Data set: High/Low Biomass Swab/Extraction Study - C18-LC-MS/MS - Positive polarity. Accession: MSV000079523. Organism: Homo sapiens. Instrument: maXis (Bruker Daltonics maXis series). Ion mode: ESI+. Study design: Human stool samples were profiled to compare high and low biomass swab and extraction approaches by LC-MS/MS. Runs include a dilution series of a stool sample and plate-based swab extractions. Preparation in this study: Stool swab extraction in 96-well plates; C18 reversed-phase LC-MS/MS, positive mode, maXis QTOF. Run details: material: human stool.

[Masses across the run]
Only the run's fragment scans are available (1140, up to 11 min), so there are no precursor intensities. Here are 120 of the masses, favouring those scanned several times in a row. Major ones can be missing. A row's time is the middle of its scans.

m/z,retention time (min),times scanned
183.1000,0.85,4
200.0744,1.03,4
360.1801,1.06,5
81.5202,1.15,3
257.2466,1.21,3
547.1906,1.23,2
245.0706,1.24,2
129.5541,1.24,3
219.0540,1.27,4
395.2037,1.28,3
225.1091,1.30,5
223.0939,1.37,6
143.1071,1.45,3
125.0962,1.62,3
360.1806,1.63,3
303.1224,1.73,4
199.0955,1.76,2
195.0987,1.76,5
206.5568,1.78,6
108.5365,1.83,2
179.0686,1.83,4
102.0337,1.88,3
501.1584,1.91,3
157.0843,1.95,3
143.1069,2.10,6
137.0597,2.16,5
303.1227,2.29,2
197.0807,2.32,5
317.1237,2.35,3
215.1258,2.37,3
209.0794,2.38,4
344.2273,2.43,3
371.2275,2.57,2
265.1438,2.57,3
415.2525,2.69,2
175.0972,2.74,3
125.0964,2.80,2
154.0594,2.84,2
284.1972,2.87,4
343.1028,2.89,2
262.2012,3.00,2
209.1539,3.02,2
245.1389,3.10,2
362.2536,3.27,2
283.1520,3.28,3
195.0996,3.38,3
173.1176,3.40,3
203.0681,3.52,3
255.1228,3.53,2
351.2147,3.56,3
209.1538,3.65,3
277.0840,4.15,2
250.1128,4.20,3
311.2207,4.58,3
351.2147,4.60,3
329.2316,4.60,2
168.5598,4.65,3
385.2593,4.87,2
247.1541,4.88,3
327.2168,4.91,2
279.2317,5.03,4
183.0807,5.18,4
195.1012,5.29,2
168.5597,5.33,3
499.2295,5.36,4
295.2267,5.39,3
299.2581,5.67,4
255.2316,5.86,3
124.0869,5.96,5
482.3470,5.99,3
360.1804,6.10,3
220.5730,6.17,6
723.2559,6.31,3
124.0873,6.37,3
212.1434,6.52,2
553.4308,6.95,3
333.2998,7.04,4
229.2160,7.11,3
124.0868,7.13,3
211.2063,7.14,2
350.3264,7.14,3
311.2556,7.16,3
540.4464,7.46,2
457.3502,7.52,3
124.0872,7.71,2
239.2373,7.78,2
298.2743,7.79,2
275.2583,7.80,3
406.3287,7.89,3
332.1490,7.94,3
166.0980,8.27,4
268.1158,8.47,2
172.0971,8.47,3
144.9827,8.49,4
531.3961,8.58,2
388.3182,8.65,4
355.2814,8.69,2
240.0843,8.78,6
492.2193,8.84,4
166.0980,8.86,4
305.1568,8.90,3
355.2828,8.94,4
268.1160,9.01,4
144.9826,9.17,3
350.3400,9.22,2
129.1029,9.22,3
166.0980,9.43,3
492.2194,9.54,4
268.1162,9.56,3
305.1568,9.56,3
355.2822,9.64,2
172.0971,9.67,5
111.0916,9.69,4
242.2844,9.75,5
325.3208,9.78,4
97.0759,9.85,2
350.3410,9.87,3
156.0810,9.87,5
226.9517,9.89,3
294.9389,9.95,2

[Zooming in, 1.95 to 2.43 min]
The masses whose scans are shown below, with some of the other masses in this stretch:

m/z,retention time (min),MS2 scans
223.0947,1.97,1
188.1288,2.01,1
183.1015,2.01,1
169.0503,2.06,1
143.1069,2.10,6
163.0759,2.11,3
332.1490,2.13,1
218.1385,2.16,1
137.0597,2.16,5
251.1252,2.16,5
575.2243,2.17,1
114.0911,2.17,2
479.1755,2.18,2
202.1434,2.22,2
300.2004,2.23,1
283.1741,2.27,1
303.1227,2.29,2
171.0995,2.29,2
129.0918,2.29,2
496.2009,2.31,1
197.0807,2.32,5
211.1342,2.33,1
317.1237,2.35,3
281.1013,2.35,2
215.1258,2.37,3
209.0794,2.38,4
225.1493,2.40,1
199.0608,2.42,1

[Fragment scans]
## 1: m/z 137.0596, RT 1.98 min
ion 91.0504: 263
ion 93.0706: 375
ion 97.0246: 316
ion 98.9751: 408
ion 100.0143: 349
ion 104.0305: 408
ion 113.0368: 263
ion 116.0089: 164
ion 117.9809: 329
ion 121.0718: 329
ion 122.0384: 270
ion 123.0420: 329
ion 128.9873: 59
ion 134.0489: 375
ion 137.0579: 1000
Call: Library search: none. No confident formula. Losses from the precursor: CO2 to 93.0706. By mass alone: 93.0706 C7H9+.

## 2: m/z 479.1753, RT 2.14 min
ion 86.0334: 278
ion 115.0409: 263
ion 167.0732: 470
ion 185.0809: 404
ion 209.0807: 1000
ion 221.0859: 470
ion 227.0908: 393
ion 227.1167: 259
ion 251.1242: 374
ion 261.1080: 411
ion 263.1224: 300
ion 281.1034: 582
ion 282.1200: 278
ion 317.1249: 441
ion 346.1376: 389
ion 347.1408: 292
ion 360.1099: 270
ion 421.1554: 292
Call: Ion formula C20H31O13+; adduct and structure open. A better scan would help confirm this. Much of the strong signal is not assigned to this ion.

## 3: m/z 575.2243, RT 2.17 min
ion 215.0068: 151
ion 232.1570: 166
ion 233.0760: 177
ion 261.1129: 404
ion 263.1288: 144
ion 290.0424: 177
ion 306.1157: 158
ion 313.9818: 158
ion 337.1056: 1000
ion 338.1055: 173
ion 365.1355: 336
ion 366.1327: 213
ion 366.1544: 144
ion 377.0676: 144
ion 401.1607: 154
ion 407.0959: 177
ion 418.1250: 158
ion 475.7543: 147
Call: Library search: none. Candidate ion formulas, none certain: C28H35N2O11+, score 0.08.

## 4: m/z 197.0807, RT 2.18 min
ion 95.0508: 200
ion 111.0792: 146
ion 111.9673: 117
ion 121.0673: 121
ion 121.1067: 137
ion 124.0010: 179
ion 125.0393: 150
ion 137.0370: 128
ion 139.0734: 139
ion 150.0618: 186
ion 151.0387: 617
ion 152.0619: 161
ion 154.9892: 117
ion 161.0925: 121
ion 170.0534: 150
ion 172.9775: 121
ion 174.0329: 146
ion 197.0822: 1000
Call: Best ion formula, uncertain: C10H13O4+. Much of the strong signal is not assigned to this ion.

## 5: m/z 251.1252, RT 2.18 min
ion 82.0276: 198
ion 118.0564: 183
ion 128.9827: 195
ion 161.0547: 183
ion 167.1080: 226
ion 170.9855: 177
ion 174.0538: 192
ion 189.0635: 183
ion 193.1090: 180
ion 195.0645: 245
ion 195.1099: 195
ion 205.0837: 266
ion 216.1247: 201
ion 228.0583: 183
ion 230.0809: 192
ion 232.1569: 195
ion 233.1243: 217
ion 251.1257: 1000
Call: Best ion formula, uncertain: C12H20NaO4+. This ion alone may not settle the call. Much of the strong signal is not assigned to this ion.

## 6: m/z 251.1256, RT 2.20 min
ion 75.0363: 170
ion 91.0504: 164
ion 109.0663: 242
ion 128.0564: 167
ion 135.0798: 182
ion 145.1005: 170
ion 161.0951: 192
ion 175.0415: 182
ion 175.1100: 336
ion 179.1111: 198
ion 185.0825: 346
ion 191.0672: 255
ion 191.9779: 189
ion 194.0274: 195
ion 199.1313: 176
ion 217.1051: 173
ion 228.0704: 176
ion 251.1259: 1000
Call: Best ion formula, uncertain: C12H20NaO4+. This ion alone may not settle the call.

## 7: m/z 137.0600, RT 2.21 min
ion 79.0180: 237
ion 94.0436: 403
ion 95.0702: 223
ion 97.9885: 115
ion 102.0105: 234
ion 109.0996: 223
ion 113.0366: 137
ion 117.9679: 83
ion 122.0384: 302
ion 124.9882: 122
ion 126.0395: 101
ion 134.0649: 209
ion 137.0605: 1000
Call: Best ion formula, uncertain: C8H9O2+. A better scan would help confirm this.

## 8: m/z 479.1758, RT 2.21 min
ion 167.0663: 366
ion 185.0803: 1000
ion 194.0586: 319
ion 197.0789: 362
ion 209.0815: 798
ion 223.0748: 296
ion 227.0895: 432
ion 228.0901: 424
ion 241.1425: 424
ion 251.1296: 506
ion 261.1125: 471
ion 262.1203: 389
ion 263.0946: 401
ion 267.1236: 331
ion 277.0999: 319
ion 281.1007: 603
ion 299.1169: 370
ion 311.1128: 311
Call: Tentatively Kelampayoside A, COc1cc(OC2OC(COC3OCC(O)(CO)C3O)C(O)C(O)C2O)cc(OC)c1OC or a related isomer (C20H30O13, [M+H]+). Estimated probability 0.57.
Candidates for C20H30O13 [M+H]+, with the chance of each:
Kelampayoside A, COc1cc(OC2OC(COC3OCC(O)(CO)C3O)C(O)C(O)C2O)cc(OC)c1OC 0.18
none of these 0.82
Peak formulas, by exact mass:
185.0803 C9H13O4+
209.0815 C11H13O4+
223.0748 C15H11O2+
227.0895 C11H15O5+
241.1425 C13H21O4+
251.1296 C14H19O4+
261.1125 C15H17O4+
267.1236 C14H19O5+
281.1007 C14H17O6+
311.1128 C15H19O7+

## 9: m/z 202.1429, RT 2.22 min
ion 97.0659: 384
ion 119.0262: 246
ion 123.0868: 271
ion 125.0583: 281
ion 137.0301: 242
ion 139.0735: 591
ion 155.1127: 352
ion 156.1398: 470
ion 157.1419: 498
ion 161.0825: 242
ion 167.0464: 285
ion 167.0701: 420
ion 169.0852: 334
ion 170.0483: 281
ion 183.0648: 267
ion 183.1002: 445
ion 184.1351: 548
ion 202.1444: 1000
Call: Ion formula C10H20NO3+; adduct and structure open. A better scan would help confirm this. Much of the strong signal is not assigned to this ion.

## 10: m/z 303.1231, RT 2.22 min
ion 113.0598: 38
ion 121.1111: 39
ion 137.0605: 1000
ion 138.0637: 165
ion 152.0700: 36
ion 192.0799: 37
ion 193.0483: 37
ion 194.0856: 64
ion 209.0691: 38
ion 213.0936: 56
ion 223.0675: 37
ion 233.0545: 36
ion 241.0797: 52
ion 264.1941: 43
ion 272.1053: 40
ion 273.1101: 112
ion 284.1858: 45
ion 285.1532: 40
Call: C17H19O5+; most likely C17H18O5 as [M+H]+. No structure assigned. Estimated probability 0.83.
Peak formulas, by exact mass:
137.0605 C8H9O2+
273.1101 C16H17O4+ loss of CH2O

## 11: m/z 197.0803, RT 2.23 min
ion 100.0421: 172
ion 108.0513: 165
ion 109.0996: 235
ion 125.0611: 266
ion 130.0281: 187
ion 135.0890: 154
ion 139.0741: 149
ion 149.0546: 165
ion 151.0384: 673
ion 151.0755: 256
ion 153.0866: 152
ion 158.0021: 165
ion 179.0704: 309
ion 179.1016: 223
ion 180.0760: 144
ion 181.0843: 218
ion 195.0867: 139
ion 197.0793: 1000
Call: Best ion formula, uncertain: C10H13O4+.

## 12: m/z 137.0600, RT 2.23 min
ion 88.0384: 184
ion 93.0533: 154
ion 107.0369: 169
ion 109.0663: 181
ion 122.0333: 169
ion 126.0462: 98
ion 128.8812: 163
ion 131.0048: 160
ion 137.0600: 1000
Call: Best ion formula, uncertain: C8H9O2+.

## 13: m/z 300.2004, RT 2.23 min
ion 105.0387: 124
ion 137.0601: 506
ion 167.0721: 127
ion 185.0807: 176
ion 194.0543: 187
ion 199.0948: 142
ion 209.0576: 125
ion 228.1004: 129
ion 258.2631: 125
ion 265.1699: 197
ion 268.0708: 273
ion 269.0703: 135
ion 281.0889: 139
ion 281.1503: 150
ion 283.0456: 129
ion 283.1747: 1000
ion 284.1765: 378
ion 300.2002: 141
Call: Best ion formula, uncertain: C12H30NO7+. A better scan would help confirm this. Much of the strong signal is not assigned to this ion.

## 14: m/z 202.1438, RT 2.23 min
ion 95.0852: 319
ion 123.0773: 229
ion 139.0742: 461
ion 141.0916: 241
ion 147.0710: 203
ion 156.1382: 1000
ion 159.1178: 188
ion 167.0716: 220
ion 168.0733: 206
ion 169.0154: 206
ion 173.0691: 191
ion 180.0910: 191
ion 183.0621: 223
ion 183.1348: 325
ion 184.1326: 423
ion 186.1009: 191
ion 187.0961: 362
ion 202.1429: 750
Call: Ion formula C10H20NO3+; adduct and structure open. Much of the strong signal is not assigned to this ion.

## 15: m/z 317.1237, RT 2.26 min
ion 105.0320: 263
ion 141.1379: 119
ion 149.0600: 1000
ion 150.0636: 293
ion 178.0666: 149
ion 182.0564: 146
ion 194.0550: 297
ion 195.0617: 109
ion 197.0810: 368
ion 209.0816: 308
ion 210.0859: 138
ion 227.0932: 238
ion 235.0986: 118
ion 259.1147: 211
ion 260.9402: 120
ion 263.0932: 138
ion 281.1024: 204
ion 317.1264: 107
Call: C14H21O8+; most likely C14H20O8 as [M+H]+. No structure assigned. A better scan would help confirm this. Estimated probability 0.89.
Peak formulas, by exact mass:
149.0600 C9H9O2+
197.0810 C10H13O4+
209.0816 C11H13O4+
227.0932 C11H15O5+ loss of C3H6O3
235.0986 C13H15O4+
263.0932 C14H15O5+ loss of 3 H2O
281.1024 C14H17O6+ loss of 2 H2O
317.1264 C14H21O8+ (precursor)

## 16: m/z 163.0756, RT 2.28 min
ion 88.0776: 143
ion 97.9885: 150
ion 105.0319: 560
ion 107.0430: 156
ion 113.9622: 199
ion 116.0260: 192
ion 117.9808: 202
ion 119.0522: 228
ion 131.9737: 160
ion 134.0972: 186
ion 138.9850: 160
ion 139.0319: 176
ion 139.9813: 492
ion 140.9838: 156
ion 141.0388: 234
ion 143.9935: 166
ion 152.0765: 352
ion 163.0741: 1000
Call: Best ion formula, uncertain: C10H11O2+. Much of the strong signal is not assigned to this ion.

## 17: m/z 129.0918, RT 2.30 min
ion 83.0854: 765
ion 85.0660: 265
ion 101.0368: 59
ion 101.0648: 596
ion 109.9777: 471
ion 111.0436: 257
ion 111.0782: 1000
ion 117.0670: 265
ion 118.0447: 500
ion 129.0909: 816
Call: C7H13O2+; most likely C7H12O2 as [M+H]+. No structure assigned.

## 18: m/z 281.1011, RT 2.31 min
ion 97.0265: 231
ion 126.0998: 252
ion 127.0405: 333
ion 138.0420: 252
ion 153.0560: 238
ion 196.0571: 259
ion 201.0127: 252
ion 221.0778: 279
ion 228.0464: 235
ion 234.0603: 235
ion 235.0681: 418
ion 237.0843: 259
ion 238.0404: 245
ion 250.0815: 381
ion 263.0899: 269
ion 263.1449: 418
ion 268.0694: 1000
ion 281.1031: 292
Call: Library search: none. No confident formula. Losses from the precursor: H2O to 263.0899, C2H4O2 to 221.0778.

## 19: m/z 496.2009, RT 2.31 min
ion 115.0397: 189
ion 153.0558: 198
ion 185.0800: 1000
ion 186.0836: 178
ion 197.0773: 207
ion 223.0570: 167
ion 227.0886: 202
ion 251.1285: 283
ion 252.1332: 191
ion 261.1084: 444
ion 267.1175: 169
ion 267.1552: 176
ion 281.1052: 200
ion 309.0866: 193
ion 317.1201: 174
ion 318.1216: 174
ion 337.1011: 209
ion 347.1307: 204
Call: Best ion formula, uncertain: C20H34NO13+. A better scan would help confirm this. Estimated probability 0.82.
Peak formulas, by exact mass:
115.0397 C5H7O3+
153.0558 C8H9O3+
185.0800 C9H13O4+
251.1285 C14H19O4+
318.1216 C13H20NO8+
347.1307 C15H23O9+

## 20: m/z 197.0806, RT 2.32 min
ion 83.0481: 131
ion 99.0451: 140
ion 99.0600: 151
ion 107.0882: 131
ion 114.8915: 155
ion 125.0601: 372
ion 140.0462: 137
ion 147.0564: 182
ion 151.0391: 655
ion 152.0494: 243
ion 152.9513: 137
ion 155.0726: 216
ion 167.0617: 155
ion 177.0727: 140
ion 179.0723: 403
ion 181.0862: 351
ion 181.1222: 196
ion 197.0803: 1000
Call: C10H13O4+; most likely C10H12O4 as [M+H]+. No structure assigned.

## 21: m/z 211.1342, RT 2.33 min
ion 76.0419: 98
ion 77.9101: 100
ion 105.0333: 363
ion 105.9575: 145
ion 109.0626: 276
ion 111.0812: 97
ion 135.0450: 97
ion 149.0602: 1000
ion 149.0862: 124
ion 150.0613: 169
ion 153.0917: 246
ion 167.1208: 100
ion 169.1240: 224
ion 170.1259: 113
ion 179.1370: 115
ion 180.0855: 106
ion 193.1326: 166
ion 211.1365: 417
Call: Best ion formula, uncertain: C12H19O3+. Estimated probability 0.59.
Peak formulas, by exact mass:
105.0333 C7H5O+
111.0812 C7H11O+
149.0602 C9H9O2+
153.0917 C9H13O2+ loss of C3H6O
169.1240 C10H17O2+ loss of C2H2O

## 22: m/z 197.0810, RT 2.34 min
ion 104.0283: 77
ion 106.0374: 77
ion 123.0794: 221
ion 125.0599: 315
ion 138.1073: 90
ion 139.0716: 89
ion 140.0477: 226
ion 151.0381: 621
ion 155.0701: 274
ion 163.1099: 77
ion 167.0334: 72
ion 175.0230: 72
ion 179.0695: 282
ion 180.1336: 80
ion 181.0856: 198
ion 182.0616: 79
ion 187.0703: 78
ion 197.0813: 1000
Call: Ion formula C10H13O4+; adduct and structure open. Estimated probability 1.00.
Peak formulas, by exact mass:
123.0794 C8H11O+ loss of C2H2O3
125.0599 C7H9O2+ loss of C3H4O2
151.0381 C8H7O3+ loss of C2H6O
155.0701 C8H11O3+ loss of C2H2O
167.0334 C8H7O4+ loss of C2H6
179.0695 C10H11O3+ loss of H2O
197.0813 C10H13O4+ (precursor)

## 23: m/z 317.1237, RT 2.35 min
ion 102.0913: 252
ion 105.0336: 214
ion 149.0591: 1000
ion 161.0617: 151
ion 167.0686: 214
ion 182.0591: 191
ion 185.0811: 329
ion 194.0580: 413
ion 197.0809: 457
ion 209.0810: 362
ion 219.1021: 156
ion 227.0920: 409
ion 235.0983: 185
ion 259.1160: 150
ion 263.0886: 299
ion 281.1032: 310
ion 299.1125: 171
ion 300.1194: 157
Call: C14H21O8+; most likely C14H20O8 as [M+H]+. No structure assigned. Estimated probability 0.85.
Peak formulas, by exact mass:
105.0336 C7H5O+
149.0591 C9H9O2+
185.0811 C9H13O4+
197.0809 C10H13O4+
209.0810 C11H13O4+
219.1021 C13H15O3+
227.0920 C11H15O5+ loss of C3H6O3
235.0983 C13H15O4+
259.1160 C12H19O6+ loss of C2H2O2
281.1032 C14H17O6+ loss of 2 H2O
299.1125 C14H19O7+ loss of H2O

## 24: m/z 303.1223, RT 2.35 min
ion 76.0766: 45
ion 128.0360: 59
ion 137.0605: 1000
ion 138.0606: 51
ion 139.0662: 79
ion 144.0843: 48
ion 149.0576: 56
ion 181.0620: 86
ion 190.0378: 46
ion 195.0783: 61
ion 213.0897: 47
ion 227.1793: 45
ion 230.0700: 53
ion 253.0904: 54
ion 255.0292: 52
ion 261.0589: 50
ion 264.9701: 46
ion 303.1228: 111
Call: C17H19O5+; most likely C17H18O5 as [M+H]+. No structure assigned. A better scan would help confirm this. Estimated probability 0.76.
Peak formulas, by exact mass:
137.0605 C8H9O2+
213.0897 C14H13O2+ loss of C3H6O3
303.1228 C17H19O5+ (precursor)

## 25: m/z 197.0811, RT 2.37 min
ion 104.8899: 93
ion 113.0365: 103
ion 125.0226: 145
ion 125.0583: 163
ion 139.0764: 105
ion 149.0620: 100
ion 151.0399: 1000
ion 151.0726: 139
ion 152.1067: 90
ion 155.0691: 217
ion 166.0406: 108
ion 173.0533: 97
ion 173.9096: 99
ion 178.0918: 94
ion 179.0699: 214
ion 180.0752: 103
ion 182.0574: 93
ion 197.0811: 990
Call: Ion formula C10H13O4+; adduct and structure open. Estimated probability 0.98.
Peak formulas, by exact mass:
125.0226 C6H5O3+ loss of C4H8O
125.0583 C7H9O2+ loss of C3H4O2
139.0764 C8H11O2+ loss of C2H2O2
151.0399 C8H7O3+ loss of C2H6O
155.0691 C8H11O3+ loss of C2H2O
179.0699 C10H11O3+ loss of H2O
197.0811 C10H13O4+ (precursor)

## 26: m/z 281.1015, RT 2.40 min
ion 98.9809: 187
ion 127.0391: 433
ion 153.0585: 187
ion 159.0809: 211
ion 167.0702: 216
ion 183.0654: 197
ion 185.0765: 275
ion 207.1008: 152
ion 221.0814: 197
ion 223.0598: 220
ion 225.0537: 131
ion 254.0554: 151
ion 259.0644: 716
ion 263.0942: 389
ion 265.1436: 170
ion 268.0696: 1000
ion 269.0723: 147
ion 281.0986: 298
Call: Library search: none. No confident formula. Losses from the precursor: C2H4O2 to 221.0814, C2H2O3 to 207.1008.

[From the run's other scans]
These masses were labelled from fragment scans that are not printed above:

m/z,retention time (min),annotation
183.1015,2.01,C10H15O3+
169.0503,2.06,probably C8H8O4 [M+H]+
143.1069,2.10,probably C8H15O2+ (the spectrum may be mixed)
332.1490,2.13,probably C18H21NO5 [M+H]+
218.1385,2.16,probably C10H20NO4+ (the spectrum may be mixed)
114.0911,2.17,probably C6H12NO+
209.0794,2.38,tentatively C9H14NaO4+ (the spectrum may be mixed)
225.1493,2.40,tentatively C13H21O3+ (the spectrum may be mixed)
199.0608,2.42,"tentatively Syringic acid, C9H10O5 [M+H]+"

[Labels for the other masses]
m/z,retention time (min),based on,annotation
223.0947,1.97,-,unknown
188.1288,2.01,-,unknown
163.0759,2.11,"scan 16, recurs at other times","tentatively C10H11O2+ (the spectrum may be mixed) (perhaps background, or a peak's tail)"
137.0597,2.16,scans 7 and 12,tentatively C8H9O2+
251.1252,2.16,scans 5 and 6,tentatively C12H20NaO4+ (the spectrum may be mixed)
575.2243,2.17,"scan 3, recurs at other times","unknown (perhaps background, or a peak's tail)"
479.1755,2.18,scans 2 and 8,"tentatively Kelampayoside A or an isomer, C20H30O13 [M+H]+"
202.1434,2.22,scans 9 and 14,probably C10H20NO3+ (the spectrum may be mixed)
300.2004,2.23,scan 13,tentatively C12H30NO7+ (the spectrum may be mixed)
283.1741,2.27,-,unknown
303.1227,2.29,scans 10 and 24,probably C17H18O5 [M+H]+
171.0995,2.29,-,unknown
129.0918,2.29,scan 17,probably C7H12O2 [M+H]+
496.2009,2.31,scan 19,tentatively C20H34NO13+
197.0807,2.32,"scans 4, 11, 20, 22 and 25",probably C10H12O4 [M+H]+
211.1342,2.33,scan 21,tentatively C12H19O3+
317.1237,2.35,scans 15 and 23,probably C14H20O8 [M+H]+
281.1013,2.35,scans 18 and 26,unknown
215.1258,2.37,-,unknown